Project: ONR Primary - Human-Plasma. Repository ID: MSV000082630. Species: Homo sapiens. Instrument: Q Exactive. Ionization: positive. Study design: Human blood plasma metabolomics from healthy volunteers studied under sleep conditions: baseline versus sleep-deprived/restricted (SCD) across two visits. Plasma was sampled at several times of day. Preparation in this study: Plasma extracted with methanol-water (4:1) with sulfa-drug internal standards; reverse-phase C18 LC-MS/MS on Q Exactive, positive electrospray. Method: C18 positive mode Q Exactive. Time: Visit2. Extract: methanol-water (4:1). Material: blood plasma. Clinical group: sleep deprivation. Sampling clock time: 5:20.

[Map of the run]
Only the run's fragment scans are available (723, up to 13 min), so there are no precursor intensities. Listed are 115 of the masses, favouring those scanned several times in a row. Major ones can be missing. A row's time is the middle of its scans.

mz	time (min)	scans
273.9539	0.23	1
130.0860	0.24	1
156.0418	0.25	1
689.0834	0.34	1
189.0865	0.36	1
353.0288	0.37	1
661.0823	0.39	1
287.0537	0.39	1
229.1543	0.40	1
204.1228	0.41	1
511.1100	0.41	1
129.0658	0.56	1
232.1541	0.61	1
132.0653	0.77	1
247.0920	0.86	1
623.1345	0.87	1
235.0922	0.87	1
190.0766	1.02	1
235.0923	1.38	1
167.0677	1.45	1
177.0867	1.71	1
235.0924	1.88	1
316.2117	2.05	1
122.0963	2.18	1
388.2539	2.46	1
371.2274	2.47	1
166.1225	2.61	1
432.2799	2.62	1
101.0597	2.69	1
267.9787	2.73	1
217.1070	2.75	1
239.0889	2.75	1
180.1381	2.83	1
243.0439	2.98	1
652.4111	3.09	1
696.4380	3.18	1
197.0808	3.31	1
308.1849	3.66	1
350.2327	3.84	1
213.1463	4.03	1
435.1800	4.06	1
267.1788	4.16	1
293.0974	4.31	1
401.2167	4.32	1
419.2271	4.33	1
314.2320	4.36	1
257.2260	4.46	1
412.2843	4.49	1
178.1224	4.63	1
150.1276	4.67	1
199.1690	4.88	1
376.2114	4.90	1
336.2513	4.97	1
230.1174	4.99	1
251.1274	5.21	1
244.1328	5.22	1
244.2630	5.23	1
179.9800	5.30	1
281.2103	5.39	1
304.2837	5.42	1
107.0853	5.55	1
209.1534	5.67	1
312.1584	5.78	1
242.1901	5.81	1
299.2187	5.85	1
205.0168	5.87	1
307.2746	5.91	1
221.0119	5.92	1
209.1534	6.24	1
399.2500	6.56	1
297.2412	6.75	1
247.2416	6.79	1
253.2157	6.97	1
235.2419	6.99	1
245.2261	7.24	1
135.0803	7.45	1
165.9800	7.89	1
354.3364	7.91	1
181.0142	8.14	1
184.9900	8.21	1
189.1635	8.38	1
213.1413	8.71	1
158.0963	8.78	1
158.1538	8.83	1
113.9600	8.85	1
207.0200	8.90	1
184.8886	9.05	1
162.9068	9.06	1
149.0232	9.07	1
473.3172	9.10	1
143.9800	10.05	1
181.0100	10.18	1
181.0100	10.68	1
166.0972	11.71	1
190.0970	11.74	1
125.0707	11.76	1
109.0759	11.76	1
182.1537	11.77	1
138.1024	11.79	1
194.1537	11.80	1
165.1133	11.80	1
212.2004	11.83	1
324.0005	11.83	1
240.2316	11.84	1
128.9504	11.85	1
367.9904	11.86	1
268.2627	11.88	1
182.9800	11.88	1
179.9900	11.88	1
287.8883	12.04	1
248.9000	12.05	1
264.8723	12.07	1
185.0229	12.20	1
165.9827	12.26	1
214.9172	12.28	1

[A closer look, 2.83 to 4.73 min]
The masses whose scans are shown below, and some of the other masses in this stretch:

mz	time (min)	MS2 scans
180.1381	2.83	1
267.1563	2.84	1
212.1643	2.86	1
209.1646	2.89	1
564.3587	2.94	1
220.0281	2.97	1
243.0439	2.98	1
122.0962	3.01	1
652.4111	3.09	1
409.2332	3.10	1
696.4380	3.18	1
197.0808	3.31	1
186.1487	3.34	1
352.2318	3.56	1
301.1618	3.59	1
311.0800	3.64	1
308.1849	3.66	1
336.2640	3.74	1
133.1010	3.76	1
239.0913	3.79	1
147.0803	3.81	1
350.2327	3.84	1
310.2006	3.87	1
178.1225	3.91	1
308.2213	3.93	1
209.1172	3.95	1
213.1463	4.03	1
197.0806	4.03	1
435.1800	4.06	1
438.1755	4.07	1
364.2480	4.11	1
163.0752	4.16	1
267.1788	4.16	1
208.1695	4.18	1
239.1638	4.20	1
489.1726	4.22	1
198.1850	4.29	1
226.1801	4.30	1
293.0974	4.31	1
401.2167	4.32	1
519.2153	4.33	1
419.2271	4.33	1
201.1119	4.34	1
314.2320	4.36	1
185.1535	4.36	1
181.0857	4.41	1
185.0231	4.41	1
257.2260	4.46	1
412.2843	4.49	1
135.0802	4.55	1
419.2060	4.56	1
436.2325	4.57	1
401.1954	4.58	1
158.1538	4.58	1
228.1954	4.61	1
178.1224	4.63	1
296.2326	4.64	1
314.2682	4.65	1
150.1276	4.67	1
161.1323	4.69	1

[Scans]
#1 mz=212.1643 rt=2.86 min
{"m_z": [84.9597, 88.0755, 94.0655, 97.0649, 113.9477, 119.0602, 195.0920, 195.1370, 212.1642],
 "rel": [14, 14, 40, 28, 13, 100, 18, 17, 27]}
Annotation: Best ion formula, uncertain: C12H22NO2+.

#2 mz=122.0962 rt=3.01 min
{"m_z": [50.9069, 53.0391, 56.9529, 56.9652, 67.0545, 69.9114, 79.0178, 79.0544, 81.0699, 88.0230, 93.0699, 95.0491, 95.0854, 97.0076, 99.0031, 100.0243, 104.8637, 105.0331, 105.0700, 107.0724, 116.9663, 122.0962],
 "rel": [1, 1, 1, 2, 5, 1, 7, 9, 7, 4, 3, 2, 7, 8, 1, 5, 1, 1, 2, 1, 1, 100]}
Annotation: The ion is C8H12N+.
Peak formulas, by exact mass:
  122.0962 precursor
  107.0724 C7H9N+•
  105.0700 C8H9+
  95.0854 C7H11+
  93.0699 C7H9+
  81.0699 C6H9+
  79.0544 C6H7+
  67.0545 C5H7+
  53.0391 C4H5+

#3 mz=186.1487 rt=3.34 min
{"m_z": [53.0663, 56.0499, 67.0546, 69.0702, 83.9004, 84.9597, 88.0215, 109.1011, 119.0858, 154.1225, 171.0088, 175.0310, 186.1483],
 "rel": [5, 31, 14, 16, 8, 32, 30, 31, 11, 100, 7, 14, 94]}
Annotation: Likely formula C10H19NO2 ([M+H]+, ion C10H20NO2+).
Candidates for C10H19NO2 [M+H]+, with the chance of each:
  0.50 methyl 2-[1-(aminomethyl)cyclohexyl]acetate, COC(=O)CC1(CN)CCCCC1
  0.50 not listed
Peak formulas, by exact mass:
  186.1483 precursor
  154.1225 C9H16NO+
  119.0858 C9H11+
  109.1011 C8H13+
  69.0702 C5H9+
  67.0546 C5H7+
  56.0499 C3H6N+

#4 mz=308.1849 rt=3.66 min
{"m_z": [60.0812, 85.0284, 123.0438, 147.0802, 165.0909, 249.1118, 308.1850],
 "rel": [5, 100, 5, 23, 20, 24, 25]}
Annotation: The ion is C17H26NO4+.
Peak formulas, by exact mass:
  308.1850 precursor
  249.1118 C14H17O4+
  165.0909 C10H13O2+
  147.0802 C10H11O+
  123.0438 C7H7O2+
  85.0284 C4H5O2+
  60.0812 C3H10N+

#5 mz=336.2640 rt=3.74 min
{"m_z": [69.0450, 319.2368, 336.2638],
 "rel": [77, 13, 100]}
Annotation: Likely formula C19H33N3O2 ([M+H]+, ion C19H34N3O2+).
Candidates for C19H33N3O2 [M+H]+, with the chance of each:
  0.12 NC(=O)CCCCCCCCCCCCCCC(=O)n1ccnc1 (in silico)
  0.04 11-amino-4-(1H-pyrrol-2-ylamino)pentadec-2-enoic acid, CCCCC(N)CCCCCCC(C=CC(=O)O)Nc1ccc[nH]1
  0.84 not listed
Peak formulas, by exact mass:
  336.2638 precursor
  319.2368 C19H31N2O2+
  69.0450 C3H5N2+

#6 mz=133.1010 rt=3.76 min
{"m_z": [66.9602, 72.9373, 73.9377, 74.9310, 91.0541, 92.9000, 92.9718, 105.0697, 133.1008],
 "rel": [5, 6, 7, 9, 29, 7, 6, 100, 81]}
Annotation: The ion is C10H13+.
Peak formulas, by exact mass:
  133.1008 precursor
  105.0697 C8H9+
  91.0541 C7H7+

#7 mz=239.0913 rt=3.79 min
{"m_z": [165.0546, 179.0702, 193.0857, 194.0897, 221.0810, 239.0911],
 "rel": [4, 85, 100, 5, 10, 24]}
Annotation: Likely formula C12H14O5 ([M+H]+, ion C12H15O5+).
Candidates for C12H14O5 [M+H]+, with the chance of each:
  0.26 3-carboxy-4-methyl-5-propylene-2-furanpropanoic acid, CC=Cc1oc(CCC(=O)O)c(C(=O)O)c1C
  0.14 3,4-dimethyl-5-carboxyethyl-2-furanacrylic acid, Cc1c(C=CC(=O)O)oc(CCC(=O)O)c1C
  0.04 CC1=CC(=O)C(CC(=O)O)(CC(=O)O)C(C)=C1
  0.03 CC1=CC=C(C)C(CC(=O)O)(CC(=O)O)C1=O
  0.53 not listed
Peak formulas, by exact mass:
  239.0911 precursor
  221.0810 C12H13O4+
  193.0857 C11H13O3+
  179.0702 C10H11O3+
  165.0546 C9H9O3+

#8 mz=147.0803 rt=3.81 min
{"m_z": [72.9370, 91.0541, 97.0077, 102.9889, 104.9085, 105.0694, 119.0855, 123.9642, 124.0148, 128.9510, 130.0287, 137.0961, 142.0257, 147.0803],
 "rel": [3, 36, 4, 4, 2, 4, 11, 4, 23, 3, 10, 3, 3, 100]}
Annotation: The ion is C10H11O+.
Peak formulas, by exact mass:
  147.0803 precursor
  119.0855 C9H11+
  105.0694 C8H9+
  91.0541 C7H7+

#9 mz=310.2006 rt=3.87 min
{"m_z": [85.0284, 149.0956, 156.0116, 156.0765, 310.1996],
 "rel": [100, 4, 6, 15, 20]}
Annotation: The ion is C17H28NO4+.
Peak formulas, by exact mass:
  310.1996 precursor
  149.0956 C10H13O+
  85.0284 C4H5O2+

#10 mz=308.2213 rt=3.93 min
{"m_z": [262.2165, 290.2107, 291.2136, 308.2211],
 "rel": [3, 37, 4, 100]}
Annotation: Likely formula C18H29NO3 ([M+H]+, ion C18H30NO3+).
Candidates for C18H29NO3 [M+H]+, with the chance of each:
  0.06 1-hydroxy-12-(5-hydroxy-6-methylpyridin-2-yl)dodecan-6-one, Cc1nc(CCCCCCC(=O)CCCCCO)ccc1O
  0.04 12-(4-hydroxyanilino)dodecanoic acid, O=C(O)CCCCCCCCCCCNc1ccc(O)cc1
  0.03 O=C(O)CC1(CN2CC3(CCCCC3)CC2=O)CCCCC1
  0.87 not listed
Peak formulas, by exact mass:
  308.2211 precursor
  290.2107 C18H28NO2+
  262.2165 C17H28NO+

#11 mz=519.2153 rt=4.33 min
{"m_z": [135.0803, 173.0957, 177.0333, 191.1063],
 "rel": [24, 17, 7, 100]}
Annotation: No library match. Tentative formulas, best first: C34H31O5+, score 0.67; C26H35N2O7S+, score 0.31. Under C34H31O5+: assigned ions: 191.1063 C12H15O2+, 173.0957 C12H13O+, 135.0803 C9H11O+.

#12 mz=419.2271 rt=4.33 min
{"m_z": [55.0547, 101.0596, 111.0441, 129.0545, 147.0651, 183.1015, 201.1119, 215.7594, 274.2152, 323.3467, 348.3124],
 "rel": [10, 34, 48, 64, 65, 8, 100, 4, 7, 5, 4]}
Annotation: C20H34O9, [M+H]+: (AA-BD)2 linear or an isomer (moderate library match). O=C(O)CCCCC(=O)OCCCCOC(=O)CCCCC(=O)OCCCCO.
Peak formulas, by exact mass:
  201.1119 C10H17O4+
  183.1015 C10H15O3+
  147.0651 C6H11O4+
  129.0545 C6H9O3+
  111.0441 C6H7O2+
  101.0596 C5H9O2+
  55.0547 C4H7+

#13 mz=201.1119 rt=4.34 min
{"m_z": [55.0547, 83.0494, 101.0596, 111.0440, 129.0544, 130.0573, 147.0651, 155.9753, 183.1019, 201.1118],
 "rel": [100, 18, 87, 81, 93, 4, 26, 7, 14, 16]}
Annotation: The ion is C10H17O4+. May be an in-source fragment.
Peak formulas, by exact mass:
  201.1118 precursor
  183.1019 C10H15O3+
  147.0651 C6H11O4+
  129.0544 C6H9O3+
  111.0440 C6H7O2+
  101.0596 C5H9O2+
  83.0494 C5H7O+
  55.0547 C4H7+

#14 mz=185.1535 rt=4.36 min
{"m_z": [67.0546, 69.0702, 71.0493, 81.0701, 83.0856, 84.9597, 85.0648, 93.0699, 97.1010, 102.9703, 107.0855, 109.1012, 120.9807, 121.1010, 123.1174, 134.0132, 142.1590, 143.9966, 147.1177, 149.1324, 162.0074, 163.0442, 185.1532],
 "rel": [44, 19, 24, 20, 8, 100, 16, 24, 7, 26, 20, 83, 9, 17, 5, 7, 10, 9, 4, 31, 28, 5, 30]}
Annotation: The ion is C11H21O2+.
Candidates, with the chance of each:
  0.11 undecane-2,10-dione, CC(=O)CCCCCCCC(C)=O as [M+H]+
  0.04 4,6-dihydroxy-9-methyldecan-2-one, CC(=O)CC(O)CC(O)CCC(C)C as [M+H-H2O]+
  0.85 not listed
Peak formulas, by exact mass:
  185.1532 precursor
  149.1324 C11H17+
  123.1174 C9H15+
  121.1010 C9H13+
  109.1012 C8H13+
  107.0855 C8H11+
  97.1010 C7H13+
  93.0699 C7H9+
  85.0648 C5H9O+
  83.0856 C6H11+
  81.0701 C6H9+
  71.0493 C4H7O+
  69.0702 C5H9+
  67.0546 C5H7+

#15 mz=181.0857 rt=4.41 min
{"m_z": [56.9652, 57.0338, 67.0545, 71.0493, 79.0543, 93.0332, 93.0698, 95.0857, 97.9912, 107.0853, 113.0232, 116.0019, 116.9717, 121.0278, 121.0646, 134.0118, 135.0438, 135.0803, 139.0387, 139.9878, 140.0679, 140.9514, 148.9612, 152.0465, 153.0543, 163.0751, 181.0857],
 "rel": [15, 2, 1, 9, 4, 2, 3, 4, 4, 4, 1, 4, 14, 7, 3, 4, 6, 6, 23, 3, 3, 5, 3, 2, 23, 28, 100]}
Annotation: Likely formula C10H12O3 ([M+H]+, ion C10H13O3+).
Candidates for C10H12O3 [M+H]+, with the chance of each:
  0.07 1-(2,4-Dihydroxyphenyl)-1-butanone, CCCC(=O)c1ccc(O)cc1O
  0.05 4-hydroxy-6-[(E)-pent-1-enyl]pyran-2-one, CCCC=Cc1cc(O)cc(=O)o1
  0.88 not listed
Peak formulas, by exact mass:
  181.0857 precursor
  163.0751 C10H11O2+
  153.0543 C8H9O3+
  139.0387 C7H7O3+
  135.0803 C9H11O+
  135.0438 C8H7O2+
  121.0646 C8H9O+
  121.0278 C7H5O2+
  113.0232 C5H5O3+
  107.0853 C8H11+
  95.0857 C7H11+
  93.0698 C7H9+
  93.0332 C6H5O+
  79.0543 C6H7+
  71.0493 C4H7O+
  67.0545 C5H7+
  57.0338 C3H5O+

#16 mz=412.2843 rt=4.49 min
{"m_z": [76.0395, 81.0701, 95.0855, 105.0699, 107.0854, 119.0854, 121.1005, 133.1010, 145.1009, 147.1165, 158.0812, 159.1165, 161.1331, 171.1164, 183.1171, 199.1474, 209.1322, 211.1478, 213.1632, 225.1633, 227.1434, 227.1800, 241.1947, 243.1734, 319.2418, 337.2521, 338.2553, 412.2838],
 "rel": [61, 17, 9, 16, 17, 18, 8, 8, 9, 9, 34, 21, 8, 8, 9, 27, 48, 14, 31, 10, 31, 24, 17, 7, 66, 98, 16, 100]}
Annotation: The ion is C26H38NO3+. Class: Steroids and steroid derivatives.
Peak formulas, by exact mass:
  412.2838 precursor
  337.2521 C24H33O+
  319.2418 C24H31+
  243.1734 C17H23O+
  241.1947 C18H25+
  227.1800 C17H23+
  227.1434 C16H19O+
  225.1633 C17H21+
  213.1632 C16H21+
  211.1478 C16H19+
  209.1322 C16H17+
  199.1474 C15H19+
  183.1171 C14H15+
  171.1164 C13H15+
  161.1331 C12H17+
  159.1165 C12H15+
  158.0812 C7H12NO3+
  147.1165 C11H15+
  145.1009 C11H13+
  133.1010 C10H13+
  121.1005 C9H13+
  119.0854 C9H11+
  107.0854 C8H11+
  105.0699 C8H9+
  95.0855 C7H11+
  81.0701 C6H9+
  76.0395 C2H6NO2+

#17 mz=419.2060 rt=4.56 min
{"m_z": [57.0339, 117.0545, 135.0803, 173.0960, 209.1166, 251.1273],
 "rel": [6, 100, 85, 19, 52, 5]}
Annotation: Likely formula C23H30O7 ([M+H]+, ion C23H31O7+).
Candidates for C23H30O7 [M+H]+, with the chance of each:
  0.14 CC(=O)OCC(O)COc1ccc(C(C)(C)c2ccc(OCC(O)CO)cc2)cc1 (in silico)
  0.05 CC(=O)OC(CO)COc1ccc(C(C)(C)c2ccc(OCC(O)CO)cc2)cc1 (in silico)
  0.81 not listed
Peak formulas, by exact mass:
  251.1273 C14H19O4+
  209.1166 C12H17O3+
  173.0960 C12H13O+
  135.0803 C9H11O+
  117.0545 C5H9O3+
  57.0339 C3H5O+

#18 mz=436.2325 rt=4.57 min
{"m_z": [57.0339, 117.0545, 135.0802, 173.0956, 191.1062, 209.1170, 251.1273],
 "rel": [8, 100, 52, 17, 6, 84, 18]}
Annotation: Appears at about the same time as scan 17, and the two masses fit one molecule, C23H30O7, as [M+H]+ there and [M+NH4]+ here. So this ion is probably C23H34NO7+.
Candidates for C23H30O7 [M+NH4]+, with the chance of each:
  0.20 CC(=O)OCC(O)COc1ccc(C(C)(C)c2ccc(OCC(O)CO)cc2)cc1 (in silico)
  0.04 CC(=O)OC(CO)COc1ccc(C(C)(C)c2ccc(OCC(O)CO)cc2)cc1 (in silico)
  0.76 not listed
Peak formulas, by exact mass:
  251.1273 C14H19O4+
  209.1170 C12H17O3+
  191.1062 C12H15O2+
  173.0956 C12H13O+
  135.0802 C9H11O+
  117.0545 C5H9O3+
  57.0339 C3H5O+

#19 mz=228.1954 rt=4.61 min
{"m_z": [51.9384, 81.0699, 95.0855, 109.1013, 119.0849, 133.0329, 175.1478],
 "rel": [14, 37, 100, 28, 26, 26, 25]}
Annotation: The ion is C13H26NO2+.
Peak formulas, by exact mass:
  175.1478 C13H19+
  119.0849 C9H11+
  109.1013 C8H13+
  95.0855 C7H11+
  81.0699 C6H9+

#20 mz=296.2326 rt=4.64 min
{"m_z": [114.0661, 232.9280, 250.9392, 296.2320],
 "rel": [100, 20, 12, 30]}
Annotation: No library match. Tentative formulas, best first: C16H30N3O2+, score 0.12. Fragments with one fitting formula: 114.0661 C4H8N3O+.

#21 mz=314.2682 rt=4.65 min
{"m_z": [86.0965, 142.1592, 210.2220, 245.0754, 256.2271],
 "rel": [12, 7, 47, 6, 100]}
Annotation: Best ion formula, uncertain: C18H36NO3+.
Peak formulas, by exact mass:
  256.2271 C15H30NO2+
  210.2220 C14H28N+
  142.1592 C9H20N+
  86.0965 C5H12N+

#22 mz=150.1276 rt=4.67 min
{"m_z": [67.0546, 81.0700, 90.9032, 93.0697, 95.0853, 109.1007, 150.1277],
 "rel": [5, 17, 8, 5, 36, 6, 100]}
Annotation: The ion is C10H16N+.
Peak formulas, by exact mass:
  150.1277 precursor
  109.1007 C8H13+
  95.0853 C7H11+
  93.0697 C7H9+
  81.0700 C6H9+
  67.0546 C5H7+

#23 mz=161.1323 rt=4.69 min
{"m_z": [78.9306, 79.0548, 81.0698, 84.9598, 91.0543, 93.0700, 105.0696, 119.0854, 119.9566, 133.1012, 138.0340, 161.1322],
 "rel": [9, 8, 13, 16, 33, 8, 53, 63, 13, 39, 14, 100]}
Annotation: The ion is C12H17+.
Peak formulas, by exact mass:
  161.1322 precursor
  133.1012 C10H13+
  119.0854 C9H11+
  105.0696 C8H9+
  93.0700 C7H9+
  91.0543 C7H7+
  81.0698 C6H9+
  79.0548 C6H7+

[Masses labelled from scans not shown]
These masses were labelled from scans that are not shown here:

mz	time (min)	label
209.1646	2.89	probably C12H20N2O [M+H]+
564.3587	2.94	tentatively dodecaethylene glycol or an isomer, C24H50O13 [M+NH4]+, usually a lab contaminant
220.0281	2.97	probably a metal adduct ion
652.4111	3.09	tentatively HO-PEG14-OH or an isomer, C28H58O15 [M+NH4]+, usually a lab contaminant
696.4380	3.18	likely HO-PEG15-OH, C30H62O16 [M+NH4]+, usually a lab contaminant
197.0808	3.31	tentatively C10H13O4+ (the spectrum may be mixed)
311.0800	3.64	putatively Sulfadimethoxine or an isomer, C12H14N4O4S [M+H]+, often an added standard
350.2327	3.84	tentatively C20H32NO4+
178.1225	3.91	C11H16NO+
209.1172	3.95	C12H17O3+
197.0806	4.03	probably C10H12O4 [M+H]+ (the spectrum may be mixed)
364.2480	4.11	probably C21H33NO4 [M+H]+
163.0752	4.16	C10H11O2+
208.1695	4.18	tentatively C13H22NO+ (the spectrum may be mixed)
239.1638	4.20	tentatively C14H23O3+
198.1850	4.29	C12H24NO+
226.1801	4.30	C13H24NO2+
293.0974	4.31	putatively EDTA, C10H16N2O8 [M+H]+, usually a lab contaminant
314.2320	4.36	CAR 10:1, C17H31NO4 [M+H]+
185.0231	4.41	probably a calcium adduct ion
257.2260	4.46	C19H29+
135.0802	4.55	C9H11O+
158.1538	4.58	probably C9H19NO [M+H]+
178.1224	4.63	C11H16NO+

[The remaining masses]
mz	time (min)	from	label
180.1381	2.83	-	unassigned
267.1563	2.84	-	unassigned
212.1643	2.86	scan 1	tentatively C12H22NO2+
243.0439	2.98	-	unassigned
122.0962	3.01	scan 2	C8H12N+
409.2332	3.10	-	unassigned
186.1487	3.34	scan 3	probably C10H19NO2 [M+H]+
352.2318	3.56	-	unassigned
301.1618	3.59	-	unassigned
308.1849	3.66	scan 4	C17H26NO4+
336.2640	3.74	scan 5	probably C19H33N3O2 [M+H]+
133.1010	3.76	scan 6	C10H13+
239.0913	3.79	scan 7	probably C12H14O5 [M+H]+
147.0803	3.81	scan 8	C10H11O+
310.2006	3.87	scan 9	C17H28NO4+
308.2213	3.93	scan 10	probably C18H29NO3 [M+H]+
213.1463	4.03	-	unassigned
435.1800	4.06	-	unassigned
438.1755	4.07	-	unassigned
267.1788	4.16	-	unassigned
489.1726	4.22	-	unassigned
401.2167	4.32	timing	probably [M+H-H2O]+ of the molecule that gives 419.2271 (tentatively (AA-BD)2 linear or an isomer), usually a lab contaminant
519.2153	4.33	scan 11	unassigned
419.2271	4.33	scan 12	tentatively (AA-BD)2 linear or an isomer, C20H34O9 [M+H]+, usually a lab contaminant
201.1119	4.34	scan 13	C10H17O4+
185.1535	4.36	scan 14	C11H21O2+
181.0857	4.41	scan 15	probably C10H12O3 [M+H]+
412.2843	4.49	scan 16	C26H38NO3+
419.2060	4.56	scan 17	probably C23H30O7 [M+H]+
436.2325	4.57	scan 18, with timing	probably [M+NH4]+ of the molecule that gives 419.2060 (C23H30O7)
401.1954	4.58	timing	probably [M+H-H2O]+ of the molecule that gives 419.2060 (C23H30O7)
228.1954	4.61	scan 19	C13H26NO2+
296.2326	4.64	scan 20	unassigned
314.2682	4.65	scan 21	tentatively C18H36NO3+
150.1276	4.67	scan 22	C10H16N+
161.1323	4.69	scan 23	C12H17+

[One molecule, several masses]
- At 4.33 min, 2 masses probably come from one molecule, tentatively (AA-BD)2 linear or an isomer (C20H34O9), usually a lab contaminant: 419.2271 [M+H]+ and 401.2167 [M+H-H2O]+.
- At 4.56 min, 3 masses probably come from one molecule, C23H30O7: 419.2060 [M+H]+, 436.2325 [M+NH4]+ and 401.1954 [M+H-H2O]+.